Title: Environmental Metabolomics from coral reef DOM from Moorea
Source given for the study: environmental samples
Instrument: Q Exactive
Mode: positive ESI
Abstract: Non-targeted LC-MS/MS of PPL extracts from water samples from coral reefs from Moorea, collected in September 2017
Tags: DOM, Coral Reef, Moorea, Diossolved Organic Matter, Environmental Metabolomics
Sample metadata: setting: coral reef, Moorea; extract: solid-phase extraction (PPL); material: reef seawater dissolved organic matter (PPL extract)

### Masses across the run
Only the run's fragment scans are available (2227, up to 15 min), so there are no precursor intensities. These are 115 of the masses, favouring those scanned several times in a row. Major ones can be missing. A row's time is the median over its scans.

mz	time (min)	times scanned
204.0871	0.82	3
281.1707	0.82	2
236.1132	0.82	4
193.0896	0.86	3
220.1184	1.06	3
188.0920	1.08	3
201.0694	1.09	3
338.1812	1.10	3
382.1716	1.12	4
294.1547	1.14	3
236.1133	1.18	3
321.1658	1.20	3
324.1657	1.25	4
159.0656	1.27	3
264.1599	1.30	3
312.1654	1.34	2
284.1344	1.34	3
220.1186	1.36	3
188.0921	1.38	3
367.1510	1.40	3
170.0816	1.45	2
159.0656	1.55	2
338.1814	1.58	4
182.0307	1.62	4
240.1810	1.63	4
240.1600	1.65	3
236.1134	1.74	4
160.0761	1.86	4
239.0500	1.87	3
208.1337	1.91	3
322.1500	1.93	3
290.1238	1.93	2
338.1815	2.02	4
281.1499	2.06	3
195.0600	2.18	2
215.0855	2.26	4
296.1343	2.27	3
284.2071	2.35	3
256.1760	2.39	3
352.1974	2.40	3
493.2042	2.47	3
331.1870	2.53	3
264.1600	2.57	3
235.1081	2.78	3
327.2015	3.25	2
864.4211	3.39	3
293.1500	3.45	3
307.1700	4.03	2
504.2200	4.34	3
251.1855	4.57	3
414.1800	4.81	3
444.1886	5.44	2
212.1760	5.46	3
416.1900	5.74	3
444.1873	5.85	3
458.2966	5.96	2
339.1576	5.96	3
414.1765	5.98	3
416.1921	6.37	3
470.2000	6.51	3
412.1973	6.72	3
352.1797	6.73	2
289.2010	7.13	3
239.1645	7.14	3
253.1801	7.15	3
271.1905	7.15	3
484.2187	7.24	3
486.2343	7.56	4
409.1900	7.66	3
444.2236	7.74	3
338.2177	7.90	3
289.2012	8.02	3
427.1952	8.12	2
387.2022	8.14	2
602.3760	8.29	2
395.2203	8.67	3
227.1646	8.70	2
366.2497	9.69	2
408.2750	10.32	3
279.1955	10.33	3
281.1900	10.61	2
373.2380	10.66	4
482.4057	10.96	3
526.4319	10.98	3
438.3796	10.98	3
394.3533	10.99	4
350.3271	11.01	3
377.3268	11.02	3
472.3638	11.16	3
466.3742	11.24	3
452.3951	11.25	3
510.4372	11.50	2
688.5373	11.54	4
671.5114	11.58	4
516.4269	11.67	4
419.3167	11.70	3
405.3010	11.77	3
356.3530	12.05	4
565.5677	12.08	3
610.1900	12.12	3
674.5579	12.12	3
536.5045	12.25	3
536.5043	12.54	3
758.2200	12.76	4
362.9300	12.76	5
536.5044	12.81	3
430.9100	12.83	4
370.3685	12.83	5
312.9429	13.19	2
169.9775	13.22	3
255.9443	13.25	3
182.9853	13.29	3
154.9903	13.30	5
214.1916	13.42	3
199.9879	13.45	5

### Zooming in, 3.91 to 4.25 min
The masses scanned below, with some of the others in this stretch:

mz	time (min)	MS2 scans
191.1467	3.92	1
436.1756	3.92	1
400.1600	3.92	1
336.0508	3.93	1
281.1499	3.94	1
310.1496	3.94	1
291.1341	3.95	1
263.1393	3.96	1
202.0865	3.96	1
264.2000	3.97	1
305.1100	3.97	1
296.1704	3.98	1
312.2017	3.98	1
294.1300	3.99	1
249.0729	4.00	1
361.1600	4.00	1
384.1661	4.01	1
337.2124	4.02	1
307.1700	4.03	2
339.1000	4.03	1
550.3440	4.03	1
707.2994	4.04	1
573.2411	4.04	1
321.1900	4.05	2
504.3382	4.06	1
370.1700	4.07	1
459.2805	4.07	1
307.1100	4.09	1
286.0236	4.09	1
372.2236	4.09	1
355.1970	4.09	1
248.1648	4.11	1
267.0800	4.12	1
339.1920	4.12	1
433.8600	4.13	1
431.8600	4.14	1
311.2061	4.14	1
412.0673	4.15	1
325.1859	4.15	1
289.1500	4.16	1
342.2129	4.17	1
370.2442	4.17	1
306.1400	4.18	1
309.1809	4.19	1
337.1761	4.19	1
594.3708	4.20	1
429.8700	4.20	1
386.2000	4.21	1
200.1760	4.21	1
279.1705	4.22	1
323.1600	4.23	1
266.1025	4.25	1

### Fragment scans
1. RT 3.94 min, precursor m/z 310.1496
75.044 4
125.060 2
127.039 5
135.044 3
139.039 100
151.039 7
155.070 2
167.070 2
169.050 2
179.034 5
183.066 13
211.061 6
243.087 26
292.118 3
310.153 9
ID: Ion C12H24NO8+, likely [M+NH4]+ of C12H20O8; structure open. Confidence 0.96.
Annotated peaks: 310.153 C12H24NO8+ precursor; 243.087 C11H15O6+; 211.061 C10H11O5+; 183.066 C9H11O4+; 179.034 C9H7O4+; 151.039 C8H7O3+; 139.039 C7H7O3+; 127.039 C6H7O3+

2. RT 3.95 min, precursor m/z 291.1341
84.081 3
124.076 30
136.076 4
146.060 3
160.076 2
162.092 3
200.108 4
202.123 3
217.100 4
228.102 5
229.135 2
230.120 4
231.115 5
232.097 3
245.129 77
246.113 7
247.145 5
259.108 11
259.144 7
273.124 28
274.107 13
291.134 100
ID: Ion formula C15H19N2O4+; adduct and structure open. Confidence 1.00.
Annotated peaks: 291.134 C15H19N2O4+ precursor; 274.107 C15H16NO4+; 273.124 C15H17N2O3+; 259.108 C14H15N2O3+; 247.145 C14H19N2O2+; 246.113 C14H16NO3+; 245.129 C14H17N2O2+; 228.102 C14H14NO2+; 200.108 C13H14NO+; 146.060 C9H8NO+; 136.076 C8H10NO+; 124.076 C7H10NO+

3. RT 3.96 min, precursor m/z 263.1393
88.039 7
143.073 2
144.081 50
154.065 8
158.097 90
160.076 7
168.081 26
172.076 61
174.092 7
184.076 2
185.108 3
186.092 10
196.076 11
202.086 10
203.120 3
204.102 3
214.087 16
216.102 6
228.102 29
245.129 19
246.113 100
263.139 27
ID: Ion formula C14H19N2O3+; adduct and structure open. Confidence 1.00.
Annotated peaks: 263.139 C14H19N2O3+ precursor; 246.113 C14H16NO3+; 245.129 C14H17N2O2+; 228.102 C14H14NO2+; 216.102 C13H14NO2+; 214.087 C13H12NO2+; 202.086 C12H12NO2+; 196.076 C13H10NO+; 186.092 C12H12NO+; 174.092 C11H12NO+; 172.076 C11H10NO+; 168.081 C12H10N+; 160.076 C10H10NO+; 158.097 C11H12N+; 154.065 C11H8N+; 144.081 C10H10N+; 88.039 C3H6NO2+

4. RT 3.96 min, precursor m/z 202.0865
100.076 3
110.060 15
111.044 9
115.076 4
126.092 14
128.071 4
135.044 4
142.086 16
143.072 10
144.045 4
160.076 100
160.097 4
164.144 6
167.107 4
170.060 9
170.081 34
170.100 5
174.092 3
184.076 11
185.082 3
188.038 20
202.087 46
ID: Ion formula C12H12NO2+; adduct and structure open. Confidence 0.99.
Annotated peaks: 202.087 C12H12NO2+ precursor; 184.076 C12H10NO+; 170.060 C11H8NO+; 160.076 C10H10NO+; 135.044 C8H7O2+; 111.044 C6H7O2+; 110.060 C6H8NO+

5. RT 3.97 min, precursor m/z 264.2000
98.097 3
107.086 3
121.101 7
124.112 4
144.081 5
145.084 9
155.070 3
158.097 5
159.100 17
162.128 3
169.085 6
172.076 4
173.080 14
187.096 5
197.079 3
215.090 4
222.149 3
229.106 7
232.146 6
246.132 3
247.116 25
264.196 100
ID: No formula scored well. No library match.

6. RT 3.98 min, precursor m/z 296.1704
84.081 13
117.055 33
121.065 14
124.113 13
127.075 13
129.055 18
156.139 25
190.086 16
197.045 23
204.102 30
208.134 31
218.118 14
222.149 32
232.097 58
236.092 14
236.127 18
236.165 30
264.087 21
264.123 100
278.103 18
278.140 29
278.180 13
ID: Ion formula C12H26NO7+; adduct and structure open. A better scan would help confirm this.

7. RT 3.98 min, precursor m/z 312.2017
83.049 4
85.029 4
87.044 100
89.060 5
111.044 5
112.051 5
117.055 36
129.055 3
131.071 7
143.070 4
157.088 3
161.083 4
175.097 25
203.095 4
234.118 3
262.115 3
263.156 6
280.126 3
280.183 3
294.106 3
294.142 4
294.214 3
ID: Ion C13H30NO7+, likely [M+NH4]+ of C13H26O7; structure open. Confidence 0.89.
Annotated peaks: 143.070 C7H11O3+; 131.071 C6H11O3+; 117.055 C5H9O3+; 111.044 C6H7O2+; 89.060 C4H9O2+; 87.044 C4H7O2+; 85.029 C4H5O2+; 83.049 C5H7O+

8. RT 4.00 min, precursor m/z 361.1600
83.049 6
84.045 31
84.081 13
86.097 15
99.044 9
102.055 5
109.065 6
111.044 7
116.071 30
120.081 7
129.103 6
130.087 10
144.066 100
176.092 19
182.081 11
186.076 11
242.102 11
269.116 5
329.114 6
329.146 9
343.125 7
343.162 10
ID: Fragments with one fitting formula: 144.066 C6H10NO3+, 130.087 C6H12NO2+, 129.103 C6H13N2O+, 120.081 C8H10N+, 116.071 C5H10NO2+, 111.044 C6H7O2+, 109.065 C7H9O+, 102.055 C4H8NO2+, 99.044 C5H7O2+, 86.097 C5H12N+, 84.081 C5H10N+, 84.045 C4H6NO+, 83.049 C5H7O+. Formula candidates: C15H25N2O8+ 0.08. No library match.

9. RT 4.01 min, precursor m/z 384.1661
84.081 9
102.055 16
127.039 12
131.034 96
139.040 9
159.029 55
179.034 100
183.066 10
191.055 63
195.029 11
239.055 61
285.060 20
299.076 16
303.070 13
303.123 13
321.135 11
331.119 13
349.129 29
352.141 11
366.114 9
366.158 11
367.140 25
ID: Ion formula C18H26NO8+; adduct and structure open. Confidence 1.00.
Annotated peaks: 367.140 C18H23O8+; 352.141 C17H22NO7+; 349.129 C18H21O7+; 331.119 C18H19O6+; 321.135 C17H21O6+; 303.123 C17H19O5+; 299.076 C13H15O8+; 285.060 C12H13O8+; 239.055 C11H11O6+; 195.029 C9H7O5+; 191.055 C7H11O6+; 183.066 C9H11O4+; 179.034 C9H7O4+; 159.029 C6H7O5+; 139.040 C7H7O3+; 131.034 C5H7O4+; 127.039 C6H7O3+

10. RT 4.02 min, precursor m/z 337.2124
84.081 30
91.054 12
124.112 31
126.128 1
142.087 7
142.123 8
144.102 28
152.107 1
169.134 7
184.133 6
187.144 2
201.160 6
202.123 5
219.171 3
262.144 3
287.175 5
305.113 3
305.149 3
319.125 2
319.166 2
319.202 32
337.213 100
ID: Ion C18H29N2O4+, likely [M+H]+ of C18H28N2O4; structure open. Confidence 0.78.
Annotated peaks: 337.213 C18H29N2O4+ precursor; 319.202 C18H27N2O3+; 287.175 C17H23N2O2+; 262.144 C15H20NO3+; 219.171 C10H23N2O3+; 202.123 C13H16NO+; 201.160 C10H21N2O2+; 187.144 C9H19N2O2+; 184.133 C10H18NO2+; 169.134 C9H17N2O+; 152.107 C9H14NO+; 144.102 C7H14NO2+; 142.123 C8H16NO+; 142.087 C7H12NO2+; 126.128 C8H16N+; 124.112 C8H14N+; 91.054 C7H7+; 84.081 C5H10N+

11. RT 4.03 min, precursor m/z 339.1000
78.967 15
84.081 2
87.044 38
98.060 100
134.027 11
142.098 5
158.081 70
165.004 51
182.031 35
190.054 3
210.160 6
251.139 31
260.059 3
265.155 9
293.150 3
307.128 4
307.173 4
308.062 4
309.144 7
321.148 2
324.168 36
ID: Fragments with one fitting formula: 158.081 C7H12NO3+, 98.060 C5H8NO+, 87.044 C4H7O2+. No formula scored well. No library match.

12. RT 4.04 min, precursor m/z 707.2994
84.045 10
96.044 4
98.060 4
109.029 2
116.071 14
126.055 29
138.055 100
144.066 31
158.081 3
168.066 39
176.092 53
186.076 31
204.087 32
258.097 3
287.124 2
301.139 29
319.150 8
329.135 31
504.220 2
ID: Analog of (NAG)(anNAM)-Ae (CC(=O)NC1C(OC2C3COC(O3)C(NC(C)=O)C2OC(C)C(=O)NC(C)C(=O)NC(CCC(=O)O)C(=O)O)OC(CO)C(O)C1O); mass difference +28.0313, +C2H4. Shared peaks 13, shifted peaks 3. Likely C29H46N4O16, observed as [M+H]+.
Annotated peaks: 329.135 C14H21N2O7+; 319.150 C13H23N2O7+; 301.139 C13H21N2O6+; 258.097 C11H16NO6+; 204.087 C8H14NO5+; 186.076 C8H12NO4+; 176.092 C7H14NO4+; 168.066 C8H10NO3+; 158.081 C7H12NO3+; 144.066 C6H10NO3+; 138.055 C7H8NO2+; 126.055 C6H8NO2+; 116.071 C5H10NO2+; 98.060 C5H8NO+; 96.044 C5H6NO+; 84.045 C4H6NO+

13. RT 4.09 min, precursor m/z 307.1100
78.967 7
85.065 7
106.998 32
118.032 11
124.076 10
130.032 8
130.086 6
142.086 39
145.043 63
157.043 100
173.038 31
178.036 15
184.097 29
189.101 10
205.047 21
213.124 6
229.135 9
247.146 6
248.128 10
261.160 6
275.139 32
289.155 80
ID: Fragments with one fitting formula: 142.086 C7H12NO2+, 130.086 C6H12NO2+, 124.076 C7H10NO+, 85.065 C5H9O+. No formula scored well. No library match.

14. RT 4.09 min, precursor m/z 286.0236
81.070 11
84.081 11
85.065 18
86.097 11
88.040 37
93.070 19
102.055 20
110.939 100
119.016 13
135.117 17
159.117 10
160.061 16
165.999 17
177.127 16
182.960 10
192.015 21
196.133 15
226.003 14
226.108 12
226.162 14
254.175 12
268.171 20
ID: Precursor loses C2H4O2 to 226.003. Fragments with one fitting formula: 160.061 C6H10NO4+, 102.055 C4H8NO2+, 88.040 C3H6NO2+, 85.065 C5H9O+, 84.081 C5H10N+, 81.070 C6H9+. No formula scored well. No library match.

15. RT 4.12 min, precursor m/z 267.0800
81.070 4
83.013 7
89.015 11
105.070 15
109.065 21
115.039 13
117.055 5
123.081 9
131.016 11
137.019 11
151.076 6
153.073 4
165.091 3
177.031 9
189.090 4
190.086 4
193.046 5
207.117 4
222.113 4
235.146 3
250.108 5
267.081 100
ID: Fragments with one fitting formula: 165.091 C10H13O2+, 151.076 C9H11O2+, 123.081 C8H11O+, 115.039 C5H7O3+, 109.065 C7H9O+, 105.070 C8H9+, 83.013 C4H3O2+, 81.070 C6H9+. Formula candidates: C12H15N2O3S+ 0.25. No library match.

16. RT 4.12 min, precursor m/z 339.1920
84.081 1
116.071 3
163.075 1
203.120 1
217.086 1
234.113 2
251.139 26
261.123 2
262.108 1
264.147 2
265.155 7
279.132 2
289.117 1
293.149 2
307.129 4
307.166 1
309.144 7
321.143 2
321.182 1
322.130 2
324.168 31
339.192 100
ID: Tentative composition C17H27N2O5+. Confidence 0.79.
Annotated peaks: 339.192 C17H27N2O5+ precursor; 324.168 C16H24N2O5+•; 309.144 C15H21N2O5+; 307.166 C16H23N2O4+; 293.149 C15H21N2O4+; 265.155 C14H21N2O3+; 251.139 C13H19N2O3+; 234.113 C13H16NO3+; 116.071 C5H10NO2+

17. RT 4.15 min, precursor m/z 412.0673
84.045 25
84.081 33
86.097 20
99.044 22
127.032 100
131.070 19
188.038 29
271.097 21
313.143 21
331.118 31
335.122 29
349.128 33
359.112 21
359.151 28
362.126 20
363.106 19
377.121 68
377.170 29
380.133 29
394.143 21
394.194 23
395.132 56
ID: Fragments with one fitting formula: 131.070 C6H11O3+, 99.044 C5H7O2+, 86.097 C5H12N+, 84.081 C5H10N+, 84.045 C4H6NO+. No formula scored well. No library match.

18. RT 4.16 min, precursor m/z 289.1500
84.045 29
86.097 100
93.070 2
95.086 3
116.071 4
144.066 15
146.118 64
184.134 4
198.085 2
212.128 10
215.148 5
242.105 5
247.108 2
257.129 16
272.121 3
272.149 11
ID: Fragments with one fitting formula: 146.118 C7H16NO2+, 144.066 C6H10NO3+, 86.097 C5H12N+, 84.045 C4H6NO+. No formula scored well. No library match.

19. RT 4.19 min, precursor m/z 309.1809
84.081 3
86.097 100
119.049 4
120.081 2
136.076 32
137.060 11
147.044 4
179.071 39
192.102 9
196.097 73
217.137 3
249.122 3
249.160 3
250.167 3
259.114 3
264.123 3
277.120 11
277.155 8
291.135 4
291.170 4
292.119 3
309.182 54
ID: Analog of Ile-Tyr (CCC(C)C(N)C(=O)NC(Cc1ccc(O)cc1)C(=O)O); mass difference +14.0157, +CH2. (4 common, 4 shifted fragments) Ion C16H25N2O4+, neutral C16H24N2O4. The scaffold is a hypothesis.
Annotated peaks: 309.182 C16H25N2O4+ precursor; 196.097 C10H14NO3+; 179.071 C10H11O3+; 147.044 C9H7O2+; 137.060 C8H9O2+; 136.076 C8H10NO+; 120.081 C8H10N+; 119.049 C8H7O+; 86.097 C5H12N+; 84.081 C5H10N+

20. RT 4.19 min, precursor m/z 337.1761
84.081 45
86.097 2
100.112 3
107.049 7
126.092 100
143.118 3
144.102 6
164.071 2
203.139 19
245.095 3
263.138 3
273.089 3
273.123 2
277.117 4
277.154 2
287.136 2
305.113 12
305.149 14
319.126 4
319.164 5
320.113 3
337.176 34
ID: Ion C17H25N2O5+, likely [M+H]+ of C17H24N2O5; structure open. Confidence 0.90. Likely class: Carboxylic acids and derivatives.
Annotated peaks: 337.176 C17H25N2O5+ precursor; 305.149 C16H21N2O4+; 203.139 C9H19N2O3+; 144.102 C7H14NO2+; 126.092 C7H12NO+; 107.049 C7H7O+; 84.081 C5H10N+

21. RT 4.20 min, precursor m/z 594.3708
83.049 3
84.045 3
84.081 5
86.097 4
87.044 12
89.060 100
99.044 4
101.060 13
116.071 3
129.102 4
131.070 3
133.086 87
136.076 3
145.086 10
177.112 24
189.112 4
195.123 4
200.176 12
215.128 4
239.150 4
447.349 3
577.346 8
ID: Ion C25H56NO14+, likely [M+NH4]+ of C25H52O14; structure open. Confidence 0.96.
Structure candidates for C25H52O14 [M+NH4]+, most likely first: OCCOCCOCCOCCOCCOCCOCC(O)COCCOCCOCCOCCOCCO (in silico), p=7%; OCCOCCOCCOCCOCCOCCOCCOCCOCCOCCOCCOCC(O)CO (in silico), p=5%; COC(O)COCCOCCOCCOCCOCCOCCOCCOCCOCCOCCOCCO, p=4%; OCCOCCOCCOCCOCCOCCOCCOCC(O)COCCOCCOCCOCCO (in silico), p=3%; none of these, p=81%
Annotated peaks: 239.150 C10H23O6+; 215.128 C11H19O4+; 177.112 C8H17O4+; 145.086 C7H13O3+; 133.086 C6H13O3+; 101.060 C5H9O2+; 99.044 C5H7O2+; 89.060 C4H9O2+; 87.044 C4H7O2+

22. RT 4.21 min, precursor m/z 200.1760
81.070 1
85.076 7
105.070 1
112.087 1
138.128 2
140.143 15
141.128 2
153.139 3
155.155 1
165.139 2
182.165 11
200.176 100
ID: Ion formula C10H22N3O+; adduct and structure open. Confidence 0.99.
Annotated peaks: 200.176 C10H22N3O+ precursor; 182.165 C10H20N3+; 165.139 C10H17N2+; 155.155 C9H19N2+; 153.139 C9H17N2+; 141.128 C9H17O+; 140.143 C9H18N+; 138.128 C9H16N+; 112.087 C5H10N3+; 105.070 C8H9+; 85.076 C4H9N2+; 81.070 C6H9+

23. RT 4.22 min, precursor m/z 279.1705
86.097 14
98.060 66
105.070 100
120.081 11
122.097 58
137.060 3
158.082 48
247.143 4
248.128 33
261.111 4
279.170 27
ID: Ion C15H23N2O3+, likely [M+H]+ of C15H22N2O3; structure open. Confidence 0.85. Likely class: Carboxylic acids and derivatives.
Annotated peaks: 279.170 C15H23N2O3+ precursor; 248.128 C14H18NO3+; 158.082 C7H12NO3+; 122.097 C8H12N+; 120.081 C8H10N+; 105.070 C8H9+; 98.060 C5H8NO+; 86.097 C5H12N+

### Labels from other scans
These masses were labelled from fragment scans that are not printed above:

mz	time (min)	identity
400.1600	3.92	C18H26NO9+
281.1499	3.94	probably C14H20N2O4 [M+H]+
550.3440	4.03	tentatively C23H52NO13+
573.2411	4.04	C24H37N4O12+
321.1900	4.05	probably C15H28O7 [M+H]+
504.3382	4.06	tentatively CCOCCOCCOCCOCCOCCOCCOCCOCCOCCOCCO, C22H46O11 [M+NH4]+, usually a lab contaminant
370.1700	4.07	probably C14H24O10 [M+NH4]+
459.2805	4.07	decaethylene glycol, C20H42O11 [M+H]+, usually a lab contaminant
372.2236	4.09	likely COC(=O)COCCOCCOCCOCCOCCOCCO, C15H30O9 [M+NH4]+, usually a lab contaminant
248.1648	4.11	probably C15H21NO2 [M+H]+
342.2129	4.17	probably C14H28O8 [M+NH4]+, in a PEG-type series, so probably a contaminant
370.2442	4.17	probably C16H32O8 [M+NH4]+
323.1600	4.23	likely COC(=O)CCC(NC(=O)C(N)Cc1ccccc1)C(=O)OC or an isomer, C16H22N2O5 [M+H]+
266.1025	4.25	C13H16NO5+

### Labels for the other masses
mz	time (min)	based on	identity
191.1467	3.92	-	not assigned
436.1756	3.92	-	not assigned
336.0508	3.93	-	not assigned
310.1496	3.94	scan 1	probably C12H20O8 [M+NH4]+
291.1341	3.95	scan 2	C15H19N2O4+
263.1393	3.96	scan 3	C14H19N2O3+
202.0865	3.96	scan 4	C12H12NO2+
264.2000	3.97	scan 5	not assigned
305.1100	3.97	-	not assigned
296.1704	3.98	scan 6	probably C12H26NO7+, in a PEG-type series, so probably a contaminant
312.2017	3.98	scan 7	probably C13H26O7 [M+NH4]+, in a PEG-type series, so probably a contaminant
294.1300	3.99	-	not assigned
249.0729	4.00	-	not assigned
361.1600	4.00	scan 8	not assigned
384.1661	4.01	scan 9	C18H26NO8+
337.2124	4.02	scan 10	probably C18H28N2O4 [M+H]+
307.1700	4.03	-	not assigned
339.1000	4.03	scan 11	not assigned
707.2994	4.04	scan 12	probably C29H46N4O16 [M+H]+
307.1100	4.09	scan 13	not assigned
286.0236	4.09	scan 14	not assigned
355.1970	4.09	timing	probably [M+H]+ of the molecule that gives 372.2236 (likely COC(=O)COCCOCCOCCOCCOCCOCCO), usually a lab contaminant
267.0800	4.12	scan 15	not assigned
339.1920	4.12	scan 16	tentatively C17H27N2O5+
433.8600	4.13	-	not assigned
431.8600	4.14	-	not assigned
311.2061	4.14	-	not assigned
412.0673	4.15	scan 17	not assigned
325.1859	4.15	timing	probably [M+H]+ of the molecule that gives 342.2129 (C14H28O8), in a PEG-type series, so probably a contaminant
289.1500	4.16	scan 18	not assigned
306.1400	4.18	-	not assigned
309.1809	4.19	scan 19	C16H25N2O4+
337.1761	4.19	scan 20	probably C17H24N2O5 [M+H]+
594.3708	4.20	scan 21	probably C25H52O14 [M+NH4]+
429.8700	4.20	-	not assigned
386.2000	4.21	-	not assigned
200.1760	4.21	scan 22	C10H22N3O+
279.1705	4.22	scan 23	probably C15H22N2O3 [M+H]+

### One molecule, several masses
- At 4.09 min, 2 masses probably come from one molecule, likely COC(=O)COCCOCCOCCOCCOCCOCCO (C15H30O9), usually a lab contaminant: 372.2236 [M+NH4]+ and 355.1970 [M+H]+.
- At 4.17 min, 2 masses probably come from one molecule, C14H28O8, in a PEG-type series, so probably a contaminant: 342.2129 [M+NH4]+ and 325.1859 [M+H]+.